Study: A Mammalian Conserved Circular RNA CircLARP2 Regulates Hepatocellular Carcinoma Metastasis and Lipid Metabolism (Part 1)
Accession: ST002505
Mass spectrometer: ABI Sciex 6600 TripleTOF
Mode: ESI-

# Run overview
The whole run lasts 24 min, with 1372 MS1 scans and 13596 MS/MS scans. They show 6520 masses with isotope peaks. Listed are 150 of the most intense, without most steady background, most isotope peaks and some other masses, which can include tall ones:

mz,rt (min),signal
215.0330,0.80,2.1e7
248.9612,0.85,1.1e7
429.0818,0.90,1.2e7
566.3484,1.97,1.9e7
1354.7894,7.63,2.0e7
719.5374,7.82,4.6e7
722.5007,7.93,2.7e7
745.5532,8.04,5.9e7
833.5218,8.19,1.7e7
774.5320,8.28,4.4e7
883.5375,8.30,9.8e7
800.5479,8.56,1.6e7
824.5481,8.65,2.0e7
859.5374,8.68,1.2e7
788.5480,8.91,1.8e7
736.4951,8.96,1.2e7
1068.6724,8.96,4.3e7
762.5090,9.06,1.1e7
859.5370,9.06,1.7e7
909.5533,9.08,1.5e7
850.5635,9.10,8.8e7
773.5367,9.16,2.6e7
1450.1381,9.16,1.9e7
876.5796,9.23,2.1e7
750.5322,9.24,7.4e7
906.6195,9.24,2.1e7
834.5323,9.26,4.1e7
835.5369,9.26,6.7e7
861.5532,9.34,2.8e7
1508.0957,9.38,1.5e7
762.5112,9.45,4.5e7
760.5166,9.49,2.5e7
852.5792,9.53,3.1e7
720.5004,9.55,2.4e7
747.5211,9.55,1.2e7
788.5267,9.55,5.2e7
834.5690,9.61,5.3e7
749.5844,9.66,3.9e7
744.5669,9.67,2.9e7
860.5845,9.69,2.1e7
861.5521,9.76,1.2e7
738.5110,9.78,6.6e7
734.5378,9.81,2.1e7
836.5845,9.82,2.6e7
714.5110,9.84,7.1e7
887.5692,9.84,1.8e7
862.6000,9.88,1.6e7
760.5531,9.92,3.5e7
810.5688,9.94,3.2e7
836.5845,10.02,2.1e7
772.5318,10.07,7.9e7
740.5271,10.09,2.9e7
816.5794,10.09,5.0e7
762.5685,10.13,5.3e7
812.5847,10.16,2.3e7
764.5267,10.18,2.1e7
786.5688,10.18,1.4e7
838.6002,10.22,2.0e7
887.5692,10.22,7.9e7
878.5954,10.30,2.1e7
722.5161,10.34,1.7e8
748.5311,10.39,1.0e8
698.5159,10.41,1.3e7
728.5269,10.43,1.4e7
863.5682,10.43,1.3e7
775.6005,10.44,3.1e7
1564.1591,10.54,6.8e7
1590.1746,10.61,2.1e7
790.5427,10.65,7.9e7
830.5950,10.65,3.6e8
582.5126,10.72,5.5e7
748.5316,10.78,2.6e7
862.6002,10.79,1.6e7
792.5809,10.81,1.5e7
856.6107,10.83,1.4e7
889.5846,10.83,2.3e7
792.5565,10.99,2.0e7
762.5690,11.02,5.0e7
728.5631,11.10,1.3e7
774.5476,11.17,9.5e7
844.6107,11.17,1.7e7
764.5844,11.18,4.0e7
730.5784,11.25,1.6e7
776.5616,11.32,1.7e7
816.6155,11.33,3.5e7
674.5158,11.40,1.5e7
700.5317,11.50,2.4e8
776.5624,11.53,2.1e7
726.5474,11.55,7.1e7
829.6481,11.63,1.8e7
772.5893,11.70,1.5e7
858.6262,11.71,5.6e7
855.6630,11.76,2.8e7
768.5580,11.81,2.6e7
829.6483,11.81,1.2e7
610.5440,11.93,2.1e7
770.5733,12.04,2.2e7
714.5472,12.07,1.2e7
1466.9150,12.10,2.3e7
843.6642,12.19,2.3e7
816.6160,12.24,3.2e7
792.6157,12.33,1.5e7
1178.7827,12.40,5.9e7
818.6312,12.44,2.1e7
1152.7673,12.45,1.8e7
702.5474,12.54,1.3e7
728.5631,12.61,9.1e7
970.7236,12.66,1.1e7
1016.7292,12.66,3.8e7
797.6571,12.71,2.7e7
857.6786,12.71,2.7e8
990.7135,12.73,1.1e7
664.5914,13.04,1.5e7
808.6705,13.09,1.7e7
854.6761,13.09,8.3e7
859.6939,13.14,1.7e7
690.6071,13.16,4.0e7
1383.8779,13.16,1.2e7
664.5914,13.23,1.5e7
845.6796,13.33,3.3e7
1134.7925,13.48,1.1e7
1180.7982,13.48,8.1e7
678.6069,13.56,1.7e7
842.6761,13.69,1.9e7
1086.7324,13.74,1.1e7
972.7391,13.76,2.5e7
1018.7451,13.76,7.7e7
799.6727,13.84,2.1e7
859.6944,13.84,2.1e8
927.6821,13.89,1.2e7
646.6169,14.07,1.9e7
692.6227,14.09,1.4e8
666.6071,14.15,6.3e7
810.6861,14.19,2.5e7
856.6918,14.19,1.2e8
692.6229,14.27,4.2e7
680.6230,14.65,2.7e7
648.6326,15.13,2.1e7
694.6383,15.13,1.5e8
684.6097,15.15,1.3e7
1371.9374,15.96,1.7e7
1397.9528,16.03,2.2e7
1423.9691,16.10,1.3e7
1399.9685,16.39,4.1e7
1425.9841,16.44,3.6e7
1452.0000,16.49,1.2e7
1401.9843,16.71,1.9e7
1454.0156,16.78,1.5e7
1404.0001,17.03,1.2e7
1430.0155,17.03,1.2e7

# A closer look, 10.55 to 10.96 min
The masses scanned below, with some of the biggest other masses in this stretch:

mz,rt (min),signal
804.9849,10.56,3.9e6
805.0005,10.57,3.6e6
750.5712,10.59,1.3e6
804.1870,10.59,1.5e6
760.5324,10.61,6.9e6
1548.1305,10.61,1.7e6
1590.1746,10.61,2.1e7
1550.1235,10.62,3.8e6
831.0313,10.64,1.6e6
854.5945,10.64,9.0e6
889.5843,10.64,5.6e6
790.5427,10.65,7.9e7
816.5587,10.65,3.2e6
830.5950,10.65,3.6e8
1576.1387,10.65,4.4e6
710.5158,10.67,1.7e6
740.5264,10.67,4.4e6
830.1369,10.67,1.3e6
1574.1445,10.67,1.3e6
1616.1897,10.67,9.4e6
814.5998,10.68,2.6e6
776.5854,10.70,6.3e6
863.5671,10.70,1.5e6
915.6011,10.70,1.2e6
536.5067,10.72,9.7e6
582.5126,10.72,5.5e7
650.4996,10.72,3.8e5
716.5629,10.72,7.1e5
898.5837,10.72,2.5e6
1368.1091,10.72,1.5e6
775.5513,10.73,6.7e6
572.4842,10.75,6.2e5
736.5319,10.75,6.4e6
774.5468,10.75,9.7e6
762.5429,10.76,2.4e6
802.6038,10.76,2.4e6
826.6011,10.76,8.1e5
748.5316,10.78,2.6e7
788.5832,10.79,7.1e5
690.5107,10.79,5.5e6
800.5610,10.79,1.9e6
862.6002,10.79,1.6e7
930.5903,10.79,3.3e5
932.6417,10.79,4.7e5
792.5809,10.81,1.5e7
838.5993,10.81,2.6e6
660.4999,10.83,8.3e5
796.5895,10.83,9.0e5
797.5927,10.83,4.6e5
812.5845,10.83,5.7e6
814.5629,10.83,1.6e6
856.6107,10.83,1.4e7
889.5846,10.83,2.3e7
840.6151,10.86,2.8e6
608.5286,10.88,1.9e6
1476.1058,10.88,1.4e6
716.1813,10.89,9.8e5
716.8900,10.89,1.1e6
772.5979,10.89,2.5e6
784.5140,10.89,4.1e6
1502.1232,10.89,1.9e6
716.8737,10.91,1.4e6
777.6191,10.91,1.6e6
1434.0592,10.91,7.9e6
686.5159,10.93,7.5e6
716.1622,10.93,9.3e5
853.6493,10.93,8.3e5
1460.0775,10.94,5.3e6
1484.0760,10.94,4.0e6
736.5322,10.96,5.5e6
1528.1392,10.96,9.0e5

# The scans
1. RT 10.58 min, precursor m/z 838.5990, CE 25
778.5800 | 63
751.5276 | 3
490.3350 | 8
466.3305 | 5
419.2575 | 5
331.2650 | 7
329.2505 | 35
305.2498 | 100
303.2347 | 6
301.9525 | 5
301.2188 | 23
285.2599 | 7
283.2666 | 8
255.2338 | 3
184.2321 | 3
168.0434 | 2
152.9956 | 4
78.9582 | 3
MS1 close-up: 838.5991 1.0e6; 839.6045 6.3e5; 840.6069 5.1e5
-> Likely the lipid PC O-38:5 (C46H84NO7P, [M+HCOO]-). Estimated probability 0.75.
Peaks: 778.5800 C45H81NO7P-; 466.3305 C23H49NO6P-; 419.2575 C21H40O6P-; 331.2650 C22H35O2-; 329.2505 C22H33O2-; 305.2498 C20H33O2-; 303.2347 C20H31O2-; 301.2188 C20H29O2-; 285.2599 C21H33-; 152.9956 C3H6O5P-

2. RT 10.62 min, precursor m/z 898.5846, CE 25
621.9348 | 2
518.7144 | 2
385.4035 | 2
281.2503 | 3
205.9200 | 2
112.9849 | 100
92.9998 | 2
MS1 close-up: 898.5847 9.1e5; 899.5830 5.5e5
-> Tentative composition C46H86NNaO12P-. Another ion of the same compound would help confirm this.

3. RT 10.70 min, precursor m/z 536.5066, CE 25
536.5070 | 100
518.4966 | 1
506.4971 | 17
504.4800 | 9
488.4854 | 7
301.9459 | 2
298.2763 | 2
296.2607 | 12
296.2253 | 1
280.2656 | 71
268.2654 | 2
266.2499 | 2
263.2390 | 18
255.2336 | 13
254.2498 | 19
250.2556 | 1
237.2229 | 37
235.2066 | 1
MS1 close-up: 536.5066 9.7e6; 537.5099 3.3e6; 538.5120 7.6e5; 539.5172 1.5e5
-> C34H67NO3, seen as [M-H]-: Cer 34:1;O2. Class: ceramide.
Peaks: 536.5070 C34H66NO3- precursor; 506.4971 C33H64NO2-; 504.4800 C33H62NO2-; 488.4854 C33H62NO-; 296.2607 C18H34NO2-; 280.2656 C18H34NO-; 263.2390 C18H31O-; 255.2336 C16H31O2-; 254.2498 C16H32NO-; 237.2229 C16H29O-

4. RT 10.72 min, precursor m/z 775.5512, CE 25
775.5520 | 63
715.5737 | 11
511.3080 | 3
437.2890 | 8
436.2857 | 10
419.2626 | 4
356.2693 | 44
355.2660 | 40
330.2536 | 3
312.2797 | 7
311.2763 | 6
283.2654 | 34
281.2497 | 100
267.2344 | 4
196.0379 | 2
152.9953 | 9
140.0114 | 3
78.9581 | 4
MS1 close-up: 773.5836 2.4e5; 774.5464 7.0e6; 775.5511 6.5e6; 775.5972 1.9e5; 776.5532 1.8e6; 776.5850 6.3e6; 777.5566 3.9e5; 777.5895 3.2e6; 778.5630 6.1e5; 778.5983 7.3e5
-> Likely the lipid PE O-40:7 (C45H78NO7P, [M-H]-). What was isolated is the M+1 isotope of that ion. Estimated probability 0.84.

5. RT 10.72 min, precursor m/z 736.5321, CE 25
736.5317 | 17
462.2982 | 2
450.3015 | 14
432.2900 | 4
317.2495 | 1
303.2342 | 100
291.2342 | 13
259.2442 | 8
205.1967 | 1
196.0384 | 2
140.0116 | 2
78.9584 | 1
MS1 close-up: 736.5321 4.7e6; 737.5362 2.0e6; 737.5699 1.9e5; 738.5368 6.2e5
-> Tentative composition C42H75NO7P-.
Peaks: 736.5317 C42H75NO7P- precursor; 450.3015 C22H45NO6P-; 432.2900 C22H43NO5P-; 303.2342 C20H31O2-; 291.2342 C19H31O2-; 259.2442 C19H31-

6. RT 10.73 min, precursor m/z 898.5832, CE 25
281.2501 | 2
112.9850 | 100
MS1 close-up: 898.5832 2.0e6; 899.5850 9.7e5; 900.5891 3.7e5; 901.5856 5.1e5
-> The ion is C46H86NNaO12P-. Another ion of the same compound would help confirm this.

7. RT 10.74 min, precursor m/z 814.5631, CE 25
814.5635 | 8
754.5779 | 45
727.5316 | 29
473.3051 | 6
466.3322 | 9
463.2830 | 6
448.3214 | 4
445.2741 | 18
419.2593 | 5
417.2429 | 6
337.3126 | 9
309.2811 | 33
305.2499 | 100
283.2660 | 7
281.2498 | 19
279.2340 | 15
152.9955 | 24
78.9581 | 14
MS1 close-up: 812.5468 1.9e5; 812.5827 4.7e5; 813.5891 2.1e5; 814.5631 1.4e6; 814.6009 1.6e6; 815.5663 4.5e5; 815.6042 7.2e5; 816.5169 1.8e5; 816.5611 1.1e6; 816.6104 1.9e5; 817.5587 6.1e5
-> [M-H]- of PS 38:2, C44H82NO10P. Estimated probability 0.91.
Peaks: 814.5635 C44H81NO10P- precursor; 727.5316 C41H76O8P-; 473.3051 C25H46O6P-; 466.3322 C23H49NO6P-; 445.2741 C23H42O6P-; 419.2593 C21H40O6P-; 417.2429 C21H38O6P-; 337.3126 C22H41O2-; 309.2811 C20H37O2-; 305.2499 C20H33O2-; 283.2660 C18H35O2-; 281.2498 C18H33O2-; 279.2340 C18H31O2-; 152.9955 C3H6O5P-

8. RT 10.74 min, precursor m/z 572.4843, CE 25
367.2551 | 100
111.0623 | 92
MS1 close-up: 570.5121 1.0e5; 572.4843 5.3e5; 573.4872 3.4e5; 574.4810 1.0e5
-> Elutes with scan 3, and the two masses fit one molecule, C34H67NO3, as [M-H]- there and [M+Cl]- here. So this ion is probably C34H67ClNO3-.

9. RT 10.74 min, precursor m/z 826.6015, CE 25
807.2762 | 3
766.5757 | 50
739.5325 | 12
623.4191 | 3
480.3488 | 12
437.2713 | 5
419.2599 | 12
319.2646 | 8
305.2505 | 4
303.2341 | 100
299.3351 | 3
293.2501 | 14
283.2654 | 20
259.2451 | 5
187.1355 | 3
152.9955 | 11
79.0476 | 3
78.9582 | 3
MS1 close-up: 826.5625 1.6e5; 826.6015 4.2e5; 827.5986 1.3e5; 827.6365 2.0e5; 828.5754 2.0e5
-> Tentative composition C46H85NO9P-.
Peaks: 739.5325 C42H76O8P-; 480.3488 C24H51NO6P-; 437.2713 C28H37O4-; 419.2599 C28H35O3-; 319.2646 C21H35O2-; 305.2505 C20H33O2-; 303.2341 C20H31O2-; 293.2501 C19H33O2-; 283.2654 C18H35O2-; 152.9955 C3H6O5P-

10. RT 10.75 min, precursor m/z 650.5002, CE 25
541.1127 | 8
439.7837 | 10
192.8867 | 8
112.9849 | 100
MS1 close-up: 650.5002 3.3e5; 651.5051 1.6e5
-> Appears at about the same time as scan 3, and together they fit one molecule, C34H67NO3, as [M-H]- there and [M+CF3COO]- here. Going by this scan only: Tentative composition C36H69NNaO7-. Another ion of the same compound would help confirm this.

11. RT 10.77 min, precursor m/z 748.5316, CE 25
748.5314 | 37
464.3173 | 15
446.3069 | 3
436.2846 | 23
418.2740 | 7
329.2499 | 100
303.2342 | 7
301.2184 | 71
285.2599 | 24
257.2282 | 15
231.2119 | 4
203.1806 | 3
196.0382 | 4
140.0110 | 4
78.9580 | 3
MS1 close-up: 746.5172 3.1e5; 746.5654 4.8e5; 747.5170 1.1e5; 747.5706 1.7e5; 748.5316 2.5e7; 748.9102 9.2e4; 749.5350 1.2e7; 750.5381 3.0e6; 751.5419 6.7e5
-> The ion is C43H75NO7P-. Estimated probability 0.98. Class: Glycerophospholipids.
Peaks: 748.5314 C43H75NO7P- precursor; 464.3173 C23H47NO6P-; 436.2846 C21H43NO6P-; 418.2740 C21H41NO5P-; 329.2499 C22H33O2-; 303.2342 C20H31O2-; 301.2184 C20H29O2-; 285.2599 C21H33-; 257.2282 C19H29-; 231.2119 C17H27-; 196.0382 C5H11NO5P-

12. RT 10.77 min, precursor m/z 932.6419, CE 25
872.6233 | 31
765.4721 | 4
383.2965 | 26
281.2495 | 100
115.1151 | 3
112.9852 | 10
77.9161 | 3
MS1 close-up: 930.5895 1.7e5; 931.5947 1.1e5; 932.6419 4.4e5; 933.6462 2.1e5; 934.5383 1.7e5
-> [M+HCOO]- of PC 18:1_26:6, C52H90NO8P (rule-based lipid annotation).
Peaks: 383.2965 C26H39O2-; 281.2495 C18H33O2-

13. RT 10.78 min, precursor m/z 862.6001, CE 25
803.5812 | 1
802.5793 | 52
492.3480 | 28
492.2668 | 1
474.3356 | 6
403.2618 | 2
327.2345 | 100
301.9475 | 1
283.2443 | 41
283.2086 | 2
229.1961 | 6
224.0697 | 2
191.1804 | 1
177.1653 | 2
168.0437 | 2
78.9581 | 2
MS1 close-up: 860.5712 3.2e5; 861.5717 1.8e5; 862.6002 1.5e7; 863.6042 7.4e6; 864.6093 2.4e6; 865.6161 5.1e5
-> Ion C49H85NO9P-, likely [M+HCOO]- of C48H84NO7P; structure open. Estimated probability 0.97. Class: Glycerophospholipids.
Peaks: 802.5793 C47H81NO7P-; 492.3480 C25H51NO6P-; 474.3356 C25H49NO5P-; 327.2345 C22H31O2-; 283.2443 C21H31-; 229.1961 C17H25-

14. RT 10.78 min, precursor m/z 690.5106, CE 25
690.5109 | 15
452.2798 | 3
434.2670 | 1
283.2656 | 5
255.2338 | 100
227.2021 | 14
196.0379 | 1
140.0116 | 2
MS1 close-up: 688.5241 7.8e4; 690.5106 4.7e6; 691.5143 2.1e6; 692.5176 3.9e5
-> Fragments are those of a phosphatidylethanolamine. Mass fits PE 16:0_16:0, C37H74NO8P, as [M-H]-.
Peaks: 690.5109 C37H73NO8P- precursor; 283.2656 C18H35O2-; 255.2338 C16H31O2-; 227.2021 C14H27O2-

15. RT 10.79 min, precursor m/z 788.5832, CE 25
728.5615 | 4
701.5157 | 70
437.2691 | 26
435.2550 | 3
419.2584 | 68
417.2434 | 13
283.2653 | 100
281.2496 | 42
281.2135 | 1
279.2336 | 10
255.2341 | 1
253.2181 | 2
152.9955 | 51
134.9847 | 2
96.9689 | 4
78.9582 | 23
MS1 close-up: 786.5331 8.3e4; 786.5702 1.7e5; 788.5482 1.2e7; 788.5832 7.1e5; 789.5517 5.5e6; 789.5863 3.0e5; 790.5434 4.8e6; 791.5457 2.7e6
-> Tentative composition C43H83NO9P-. Estimated probability 0.82. Class: Glycerophospholipids. The spectrum may be mixed.
Peaks: 728.5615 C41H79NO7P-; 701.5157 C39H74O8P-; 437.2691 C21H42O7P-; 419.2584 C21H40O6P-; 417.2434 C21H38O6P-; 283.2653 C18H35O2-; 281.2496 C18H33O2-; 279.2336 C18H31O2-; 152.9955 C3H6O5P-

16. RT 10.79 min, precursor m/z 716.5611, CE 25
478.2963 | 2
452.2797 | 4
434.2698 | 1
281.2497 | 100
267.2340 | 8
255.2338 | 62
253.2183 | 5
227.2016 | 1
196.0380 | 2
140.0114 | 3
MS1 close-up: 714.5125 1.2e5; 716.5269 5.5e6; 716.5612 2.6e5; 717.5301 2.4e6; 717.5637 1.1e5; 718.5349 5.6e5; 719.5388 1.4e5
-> Ion C40H79NO7P-, likely [M-H]- of C40H80NO7P; structure open. Estimated probability 0.97. Class: Glycerophospholipids.
Peaks: 281.2497 C18H33O2-; 267.2340 C17H31O2-; 255.2338 C16H31O2-; 253.2183 C16H29O2-

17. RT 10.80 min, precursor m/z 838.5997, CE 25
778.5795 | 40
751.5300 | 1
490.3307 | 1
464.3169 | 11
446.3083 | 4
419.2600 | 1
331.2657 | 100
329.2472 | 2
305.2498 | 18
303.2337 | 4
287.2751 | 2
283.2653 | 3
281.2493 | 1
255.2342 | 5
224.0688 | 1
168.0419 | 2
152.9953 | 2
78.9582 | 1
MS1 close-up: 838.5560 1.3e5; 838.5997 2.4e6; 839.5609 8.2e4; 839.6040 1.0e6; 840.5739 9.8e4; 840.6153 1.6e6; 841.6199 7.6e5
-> Ion C47H85NO9P-, likely [M+HCOO]- of C46H84NO7P; structure open. Estimated probability 0.82. Class: Glycerophospholipids.
Peaks: 778.5795 C45H81NO7P-; 464.3169 C23H47NO6P-; 331.2657 C22H35O2-; 305.2498 C20H33O2-; 303.2337 C20H31O2-; 255.2342 C16H31O2-

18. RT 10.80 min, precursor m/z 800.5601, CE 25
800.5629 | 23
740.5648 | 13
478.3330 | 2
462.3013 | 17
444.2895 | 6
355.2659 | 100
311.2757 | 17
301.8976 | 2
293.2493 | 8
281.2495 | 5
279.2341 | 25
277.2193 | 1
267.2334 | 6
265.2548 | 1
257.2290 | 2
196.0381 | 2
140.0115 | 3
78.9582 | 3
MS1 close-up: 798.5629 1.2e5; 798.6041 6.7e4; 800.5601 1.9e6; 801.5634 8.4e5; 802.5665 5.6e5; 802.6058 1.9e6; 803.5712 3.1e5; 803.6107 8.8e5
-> Tentative: PE O-42:8 (C47H80NO7P, [M-H]-). (ether phosphatidylethanolamine).
Peaks: 800.5629 C47H79NO7P- precursor; 355.2659 C24H35O2-; 281.2495 C18H33O2-; 257.2290 C19H29-; 196.0381 C5H11NO5P-

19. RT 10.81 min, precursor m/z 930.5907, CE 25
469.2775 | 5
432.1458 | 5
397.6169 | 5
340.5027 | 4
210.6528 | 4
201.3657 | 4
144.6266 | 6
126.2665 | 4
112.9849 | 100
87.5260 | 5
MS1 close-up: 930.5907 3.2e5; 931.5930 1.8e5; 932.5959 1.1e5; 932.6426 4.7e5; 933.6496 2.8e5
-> Comes out with scan 13, and the two masses fit one molecule, C48H84NO7P, as [M+HCOO]- there and [M+HCOO+HCOONa]- here. Going by this scan only: Tentative composition C52H85NO11P-. Much of the strong signal is not assigned to this ion.

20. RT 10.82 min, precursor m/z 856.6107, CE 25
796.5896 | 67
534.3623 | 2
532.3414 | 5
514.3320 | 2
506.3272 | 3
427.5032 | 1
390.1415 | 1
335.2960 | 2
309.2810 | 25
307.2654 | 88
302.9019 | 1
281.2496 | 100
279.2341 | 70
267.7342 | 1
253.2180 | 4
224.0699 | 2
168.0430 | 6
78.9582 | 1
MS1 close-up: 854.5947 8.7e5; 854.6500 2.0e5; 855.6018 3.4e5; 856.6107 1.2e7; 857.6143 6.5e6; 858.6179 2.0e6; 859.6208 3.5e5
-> Fragments are those of a phosphatidylcholine. Mass fits PC 18:1_20:2, C46H86NO8P, as [M+HCOO]-.
Peaks: 796.5896 C45H83NO8P-; 532.3414 C27H51NO7P-; 309.2810 C20H37O2-; 307.2654 C20H35O2-; 281.2496 C18H33O2-; 279.2341 C18H31O2-; 168.0430 C4H11NO4P-

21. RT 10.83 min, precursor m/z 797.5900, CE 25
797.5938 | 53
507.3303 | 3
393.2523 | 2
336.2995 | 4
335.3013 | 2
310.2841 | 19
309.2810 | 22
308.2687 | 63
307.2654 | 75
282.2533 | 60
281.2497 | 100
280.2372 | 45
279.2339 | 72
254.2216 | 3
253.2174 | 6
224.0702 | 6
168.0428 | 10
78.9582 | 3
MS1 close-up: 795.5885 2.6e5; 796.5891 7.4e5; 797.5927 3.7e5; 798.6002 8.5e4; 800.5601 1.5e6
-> Likely the lipid PE 40:3 (C45H84NO8P, [M-H]-). What was isolated is the M+1 isotope of that ion. Estimated probability 0.84.

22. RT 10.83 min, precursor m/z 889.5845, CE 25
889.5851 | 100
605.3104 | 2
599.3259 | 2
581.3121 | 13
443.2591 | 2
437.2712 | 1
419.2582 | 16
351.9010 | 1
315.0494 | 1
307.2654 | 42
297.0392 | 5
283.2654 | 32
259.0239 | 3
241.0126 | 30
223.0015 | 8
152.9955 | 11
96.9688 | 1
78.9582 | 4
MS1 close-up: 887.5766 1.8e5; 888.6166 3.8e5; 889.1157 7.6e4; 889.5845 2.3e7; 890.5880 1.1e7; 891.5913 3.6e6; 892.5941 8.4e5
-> PI 18:0_20:2, C47H87O13P, [M-H]-; phosphatidylinositol by its class-specific fragments.
Peaks: 889.5851 C47H86O13P- precursor; 605.3104 C29H50O11P-; 581.3121 C27H50O11P-; 443.2591 C23H40O6P-; 419.2582 C21H40O6P-; 307.2654 C20H35O2-; 297.0392 C9H14O9P-; 283.2654 C18H35O2-; 259.0239 C6H12O9P-; 241.0126 C6H10O8P-; 223.0015 C6H8O7P-; 152.9955 C3H6O5P-

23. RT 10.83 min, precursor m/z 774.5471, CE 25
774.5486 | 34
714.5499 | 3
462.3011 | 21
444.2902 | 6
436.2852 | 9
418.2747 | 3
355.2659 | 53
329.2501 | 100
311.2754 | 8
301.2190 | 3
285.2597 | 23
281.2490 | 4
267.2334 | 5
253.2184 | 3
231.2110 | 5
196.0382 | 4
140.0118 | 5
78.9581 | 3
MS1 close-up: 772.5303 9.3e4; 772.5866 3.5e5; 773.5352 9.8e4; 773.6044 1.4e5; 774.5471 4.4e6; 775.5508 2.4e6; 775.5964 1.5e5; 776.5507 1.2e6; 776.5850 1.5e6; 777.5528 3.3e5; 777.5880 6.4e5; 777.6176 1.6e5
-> Ion C45H77NO7P-, likely [M-H]- of C45H78NO7P; structure open. Estimated probability 0.96. Class: Glycerophospholipids.
Peaks: 774.5486 C45H77NO7P- precursor; 462.3011 C23H45NO6P-; 444.2902 C23H43NO5P-; 436.2852 C21H43NO6P-; 355.2659 C24H35O2-; 329.2501 C22H33O2-; 311.2754 C23H35-; 285.2597 C21H33-; 281.2490 C18H33O2-; 267.2334 C17H31O2-; 196.0382 C5H11NO5P-; 140.0118 C2H7NO4P-

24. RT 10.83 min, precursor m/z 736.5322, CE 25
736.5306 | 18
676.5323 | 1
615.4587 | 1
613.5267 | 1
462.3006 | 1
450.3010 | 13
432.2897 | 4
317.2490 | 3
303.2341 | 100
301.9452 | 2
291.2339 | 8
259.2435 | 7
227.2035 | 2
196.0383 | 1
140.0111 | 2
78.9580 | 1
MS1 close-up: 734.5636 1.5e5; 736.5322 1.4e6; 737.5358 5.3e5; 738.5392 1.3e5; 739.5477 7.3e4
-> Tentative composition C42H75NO7P-.
Peaks: 736.5306 C42H75NO7P- precursor; 450.3010 C22H45NO6P-; 303.2341 C20H31O2-; 291.2339 C19H31O2-; 259.2435 C19H31-

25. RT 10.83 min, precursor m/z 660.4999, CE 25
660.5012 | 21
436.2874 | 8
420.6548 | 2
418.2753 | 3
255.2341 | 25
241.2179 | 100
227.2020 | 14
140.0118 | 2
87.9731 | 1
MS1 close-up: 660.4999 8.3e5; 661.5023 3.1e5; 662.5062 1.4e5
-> The ion is C36H71NO7P-. Estimated probability 1.00. Class: Glycerophospholipids.
Peaks: 660.5012 C36H71NO7P- precursor; 255.2341 C16H31O2-; 241.2179 C15H29O2-; 227.2020 C14H27O2-

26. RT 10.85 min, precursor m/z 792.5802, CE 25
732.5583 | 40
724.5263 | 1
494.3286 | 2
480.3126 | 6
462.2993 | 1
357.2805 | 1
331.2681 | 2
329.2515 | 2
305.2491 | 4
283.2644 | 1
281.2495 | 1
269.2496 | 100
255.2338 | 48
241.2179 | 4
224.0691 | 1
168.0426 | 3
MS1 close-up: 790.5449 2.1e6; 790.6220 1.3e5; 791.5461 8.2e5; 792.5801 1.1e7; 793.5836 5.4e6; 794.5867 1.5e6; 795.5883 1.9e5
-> Level 3: PC 16:0_17:0 | C41H82NO8P | [M+HCOO]-.
Peaks: 732.5583 C40H79NO8P-; 305.2491 C20H33O2-; 269.2496 C17H33O2-; 255.2338 C16H31O2-

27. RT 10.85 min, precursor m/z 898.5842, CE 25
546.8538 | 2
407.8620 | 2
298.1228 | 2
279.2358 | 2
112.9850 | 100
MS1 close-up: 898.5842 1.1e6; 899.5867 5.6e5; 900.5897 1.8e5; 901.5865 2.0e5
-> Tentative composition C46H86NNaO12P-. Another ion of the same compound would help confirm this.

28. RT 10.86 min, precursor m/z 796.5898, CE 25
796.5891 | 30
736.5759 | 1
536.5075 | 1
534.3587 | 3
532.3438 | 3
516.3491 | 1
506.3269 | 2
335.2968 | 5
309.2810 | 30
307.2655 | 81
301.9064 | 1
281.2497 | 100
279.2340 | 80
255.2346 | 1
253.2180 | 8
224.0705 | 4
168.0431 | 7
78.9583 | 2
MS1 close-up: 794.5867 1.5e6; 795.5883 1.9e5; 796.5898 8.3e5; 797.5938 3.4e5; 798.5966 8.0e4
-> Comes out with scan 20, whose fragments include this mass, so it may be a piece formed before the scan. Going by this scan only: Ion C45H83NO8P-, likely [M-H]- of C45H84NO8P; structure open. Estimated probability 0.99. Class: Glycerophospholipids.
Peaks: 796.5891 C45H83NO8P- precursor; 335.2968 C22H39O2-; 309.2810 C20H37O2-; 307.2655 C20H35O2-; 281.2497 C18H33O2-; 279.2340 C18H31O2-; 253.2180 C16H29O2-; 224.0705 C7H15NO5P-; 168.0431 C4H11NO4P-

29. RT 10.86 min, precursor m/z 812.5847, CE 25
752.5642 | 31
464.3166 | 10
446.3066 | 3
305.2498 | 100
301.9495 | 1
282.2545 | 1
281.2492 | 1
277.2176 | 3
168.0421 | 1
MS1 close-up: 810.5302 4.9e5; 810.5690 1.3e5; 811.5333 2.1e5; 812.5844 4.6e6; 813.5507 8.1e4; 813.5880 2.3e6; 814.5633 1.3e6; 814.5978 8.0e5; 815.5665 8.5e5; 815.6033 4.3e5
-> Ion C45H83NO9P-, likely [M+HCOO]- of C44H82NO7P; structure open. Estimated probability 0.96. Class: Glycerophospholipids.
Peaks: 752.5642 C43H79NO7P-; 464.3166 C23H47NO6P-; 305.2498 C20H33O2-

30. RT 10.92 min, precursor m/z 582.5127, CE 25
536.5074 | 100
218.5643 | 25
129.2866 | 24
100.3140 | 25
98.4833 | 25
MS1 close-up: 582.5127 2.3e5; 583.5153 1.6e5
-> This mass peaks at the same time as that of scan 3, and the two masses fit one molecule, C34H67NO3, as [M-H]- there and [M+HCOO]- here. That would make the ion C35H68NO5-.
Peaks: 536.5074 C34H66NO3-

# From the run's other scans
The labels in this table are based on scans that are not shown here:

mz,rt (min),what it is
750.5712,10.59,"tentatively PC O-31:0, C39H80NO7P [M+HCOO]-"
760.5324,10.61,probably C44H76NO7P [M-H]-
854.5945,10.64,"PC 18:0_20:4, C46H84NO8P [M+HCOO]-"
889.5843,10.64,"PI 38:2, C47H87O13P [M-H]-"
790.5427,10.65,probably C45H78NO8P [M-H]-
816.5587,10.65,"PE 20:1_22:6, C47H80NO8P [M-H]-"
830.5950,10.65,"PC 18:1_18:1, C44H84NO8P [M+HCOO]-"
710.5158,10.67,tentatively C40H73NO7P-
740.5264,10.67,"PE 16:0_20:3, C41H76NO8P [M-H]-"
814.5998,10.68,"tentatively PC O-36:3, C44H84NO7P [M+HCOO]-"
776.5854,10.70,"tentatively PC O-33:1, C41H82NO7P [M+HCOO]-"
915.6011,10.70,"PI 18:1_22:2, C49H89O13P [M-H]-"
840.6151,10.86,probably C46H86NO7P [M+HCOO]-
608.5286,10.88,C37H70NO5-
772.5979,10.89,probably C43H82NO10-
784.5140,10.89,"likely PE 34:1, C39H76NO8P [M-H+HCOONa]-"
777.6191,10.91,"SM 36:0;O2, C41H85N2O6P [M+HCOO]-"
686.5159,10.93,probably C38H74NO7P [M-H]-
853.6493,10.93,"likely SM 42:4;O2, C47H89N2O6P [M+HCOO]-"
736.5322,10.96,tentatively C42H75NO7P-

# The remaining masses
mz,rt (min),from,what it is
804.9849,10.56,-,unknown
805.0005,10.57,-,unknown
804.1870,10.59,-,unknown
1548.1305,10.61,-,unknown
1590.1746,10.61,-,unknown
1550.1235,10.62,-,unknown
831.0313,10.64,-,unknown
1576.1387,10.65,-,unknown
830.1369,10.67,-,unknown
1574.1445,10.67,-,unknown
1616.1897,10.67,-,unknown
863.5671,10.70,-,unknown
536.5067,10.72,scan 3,"putatively Cer 34:1;O2, C34H67NO3 [M-H]-"
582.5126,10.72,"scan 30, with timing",probably [M+HCOO]- of the molecule that gives 536.5067 (putatively Cer 34:1;O2)
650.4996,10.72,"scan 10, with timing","tentatively C36H69NNaO7-, though it may just be [M+CF3COO]- of the molecule that gives 536.5067 (putatively Cer 34:1;O2)"
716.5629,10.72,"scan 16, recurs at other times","probably C40H80NO7P [M-H]- (perhaps background, or a peak's tail)"
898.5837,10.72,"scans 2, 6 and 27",tentatively C46H86NNaO12P-
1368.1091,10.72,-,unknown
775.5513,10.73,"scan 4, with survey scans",probably an isotope peak of 774.5468
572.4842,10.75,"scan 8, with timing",probably [M+Cl]- of the molecule that gives 536.5067 (putatively Cer 34:1;O2)
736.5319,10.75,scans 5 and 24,tentatively C42H75NO7P-
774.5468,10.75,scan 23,probably C45H78NO7P [M-H]-
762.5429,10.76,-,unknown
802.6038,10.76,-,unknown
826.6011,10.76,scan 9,tentatively C46H85NO9P-
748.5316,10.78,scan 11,C43H75NO7P-
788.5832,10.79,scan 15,tentatively C43H83NO9P- (the spectrum may be mixed)
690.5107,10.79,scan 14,"PE 16:0_16:0, C37H74NO8P [M-H]-"
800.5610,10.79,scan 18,"tentatively PE O-42:8 or an isomer, C47H80NO7P [M-H]-"
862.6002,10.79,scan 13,probably C48H84NO7P [M+HCOO]-
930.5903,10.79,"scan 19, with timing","tentatively C52H85NO11P- (the spectrum may be mixed), though it may just be [M+HCOO+HCOONa]- of the molecule that gives 862.6002 (C48H84NO7P)"
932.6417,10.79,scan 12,"PC 18:1_26:6, C52H90NO8P [M+HCOO]-"
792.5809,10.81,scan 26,"PC 16:0_17:0, C41H82NO8P [M+HCOO]-"
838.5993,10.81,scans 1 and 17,"likely PC O-38:5, C46H84NO7P [M+HCOO]-"
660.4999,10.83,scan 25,C36H71NO7P-
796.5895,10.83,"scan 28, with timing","C45H83NO8P-, probably an in-source fragment of the molecule that gives 856.6107 (PC 18:1_20:2)"
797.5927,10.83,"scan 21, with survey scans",probably an isotope peak of 796.5895
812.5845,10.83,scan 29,probably C44H82NO7P [M+HCOO]-
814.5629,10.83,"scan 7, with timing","PS 38:2, C44H82NO10P [M-H]-, though it may just be [M-H+HCOONa]- of the molecule that gives 792.5809 (PC 16:0_17:0)"
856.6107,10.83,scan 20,"PC 18:1_20:2, C46H86NO8P [M+HCOO]-"
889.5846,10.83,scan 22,"PI 18:0_20:2, C47H87O13P [M-H]-"
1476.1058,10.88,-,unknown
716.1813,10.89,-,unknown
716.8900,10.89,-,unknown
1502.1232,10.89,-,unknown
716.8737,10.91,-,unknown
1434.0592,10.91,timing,probably [2M-H]- of the molecule that gives 784.5140 (likely PE 34:1)
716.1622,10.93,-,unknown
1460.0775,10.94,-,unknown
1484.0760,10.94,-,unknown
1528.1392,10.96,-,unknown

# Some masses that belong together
- At 10.72 min, 3 masses probably come from one molecule, putatively Cer 34:1;O2 (C34H67NO3): 536.5067 [M-H]-, 582.5126 [M+HCOO]- and 572.4842 [M+Cl]-.
- At 10.83 min, 2 masses probably come from one molecule, PC 18:1_20:2 (C46H86NO8P): 856.6107 [M+HCOO]- and 796.5895 fragment.
- At 10.89 min, 2 masses probably come from one molecule, likely PE 34:1 (C39H76NO8P): 784.5140 [M-H+HCOONa]- and 1434.0592 [2M-H]-.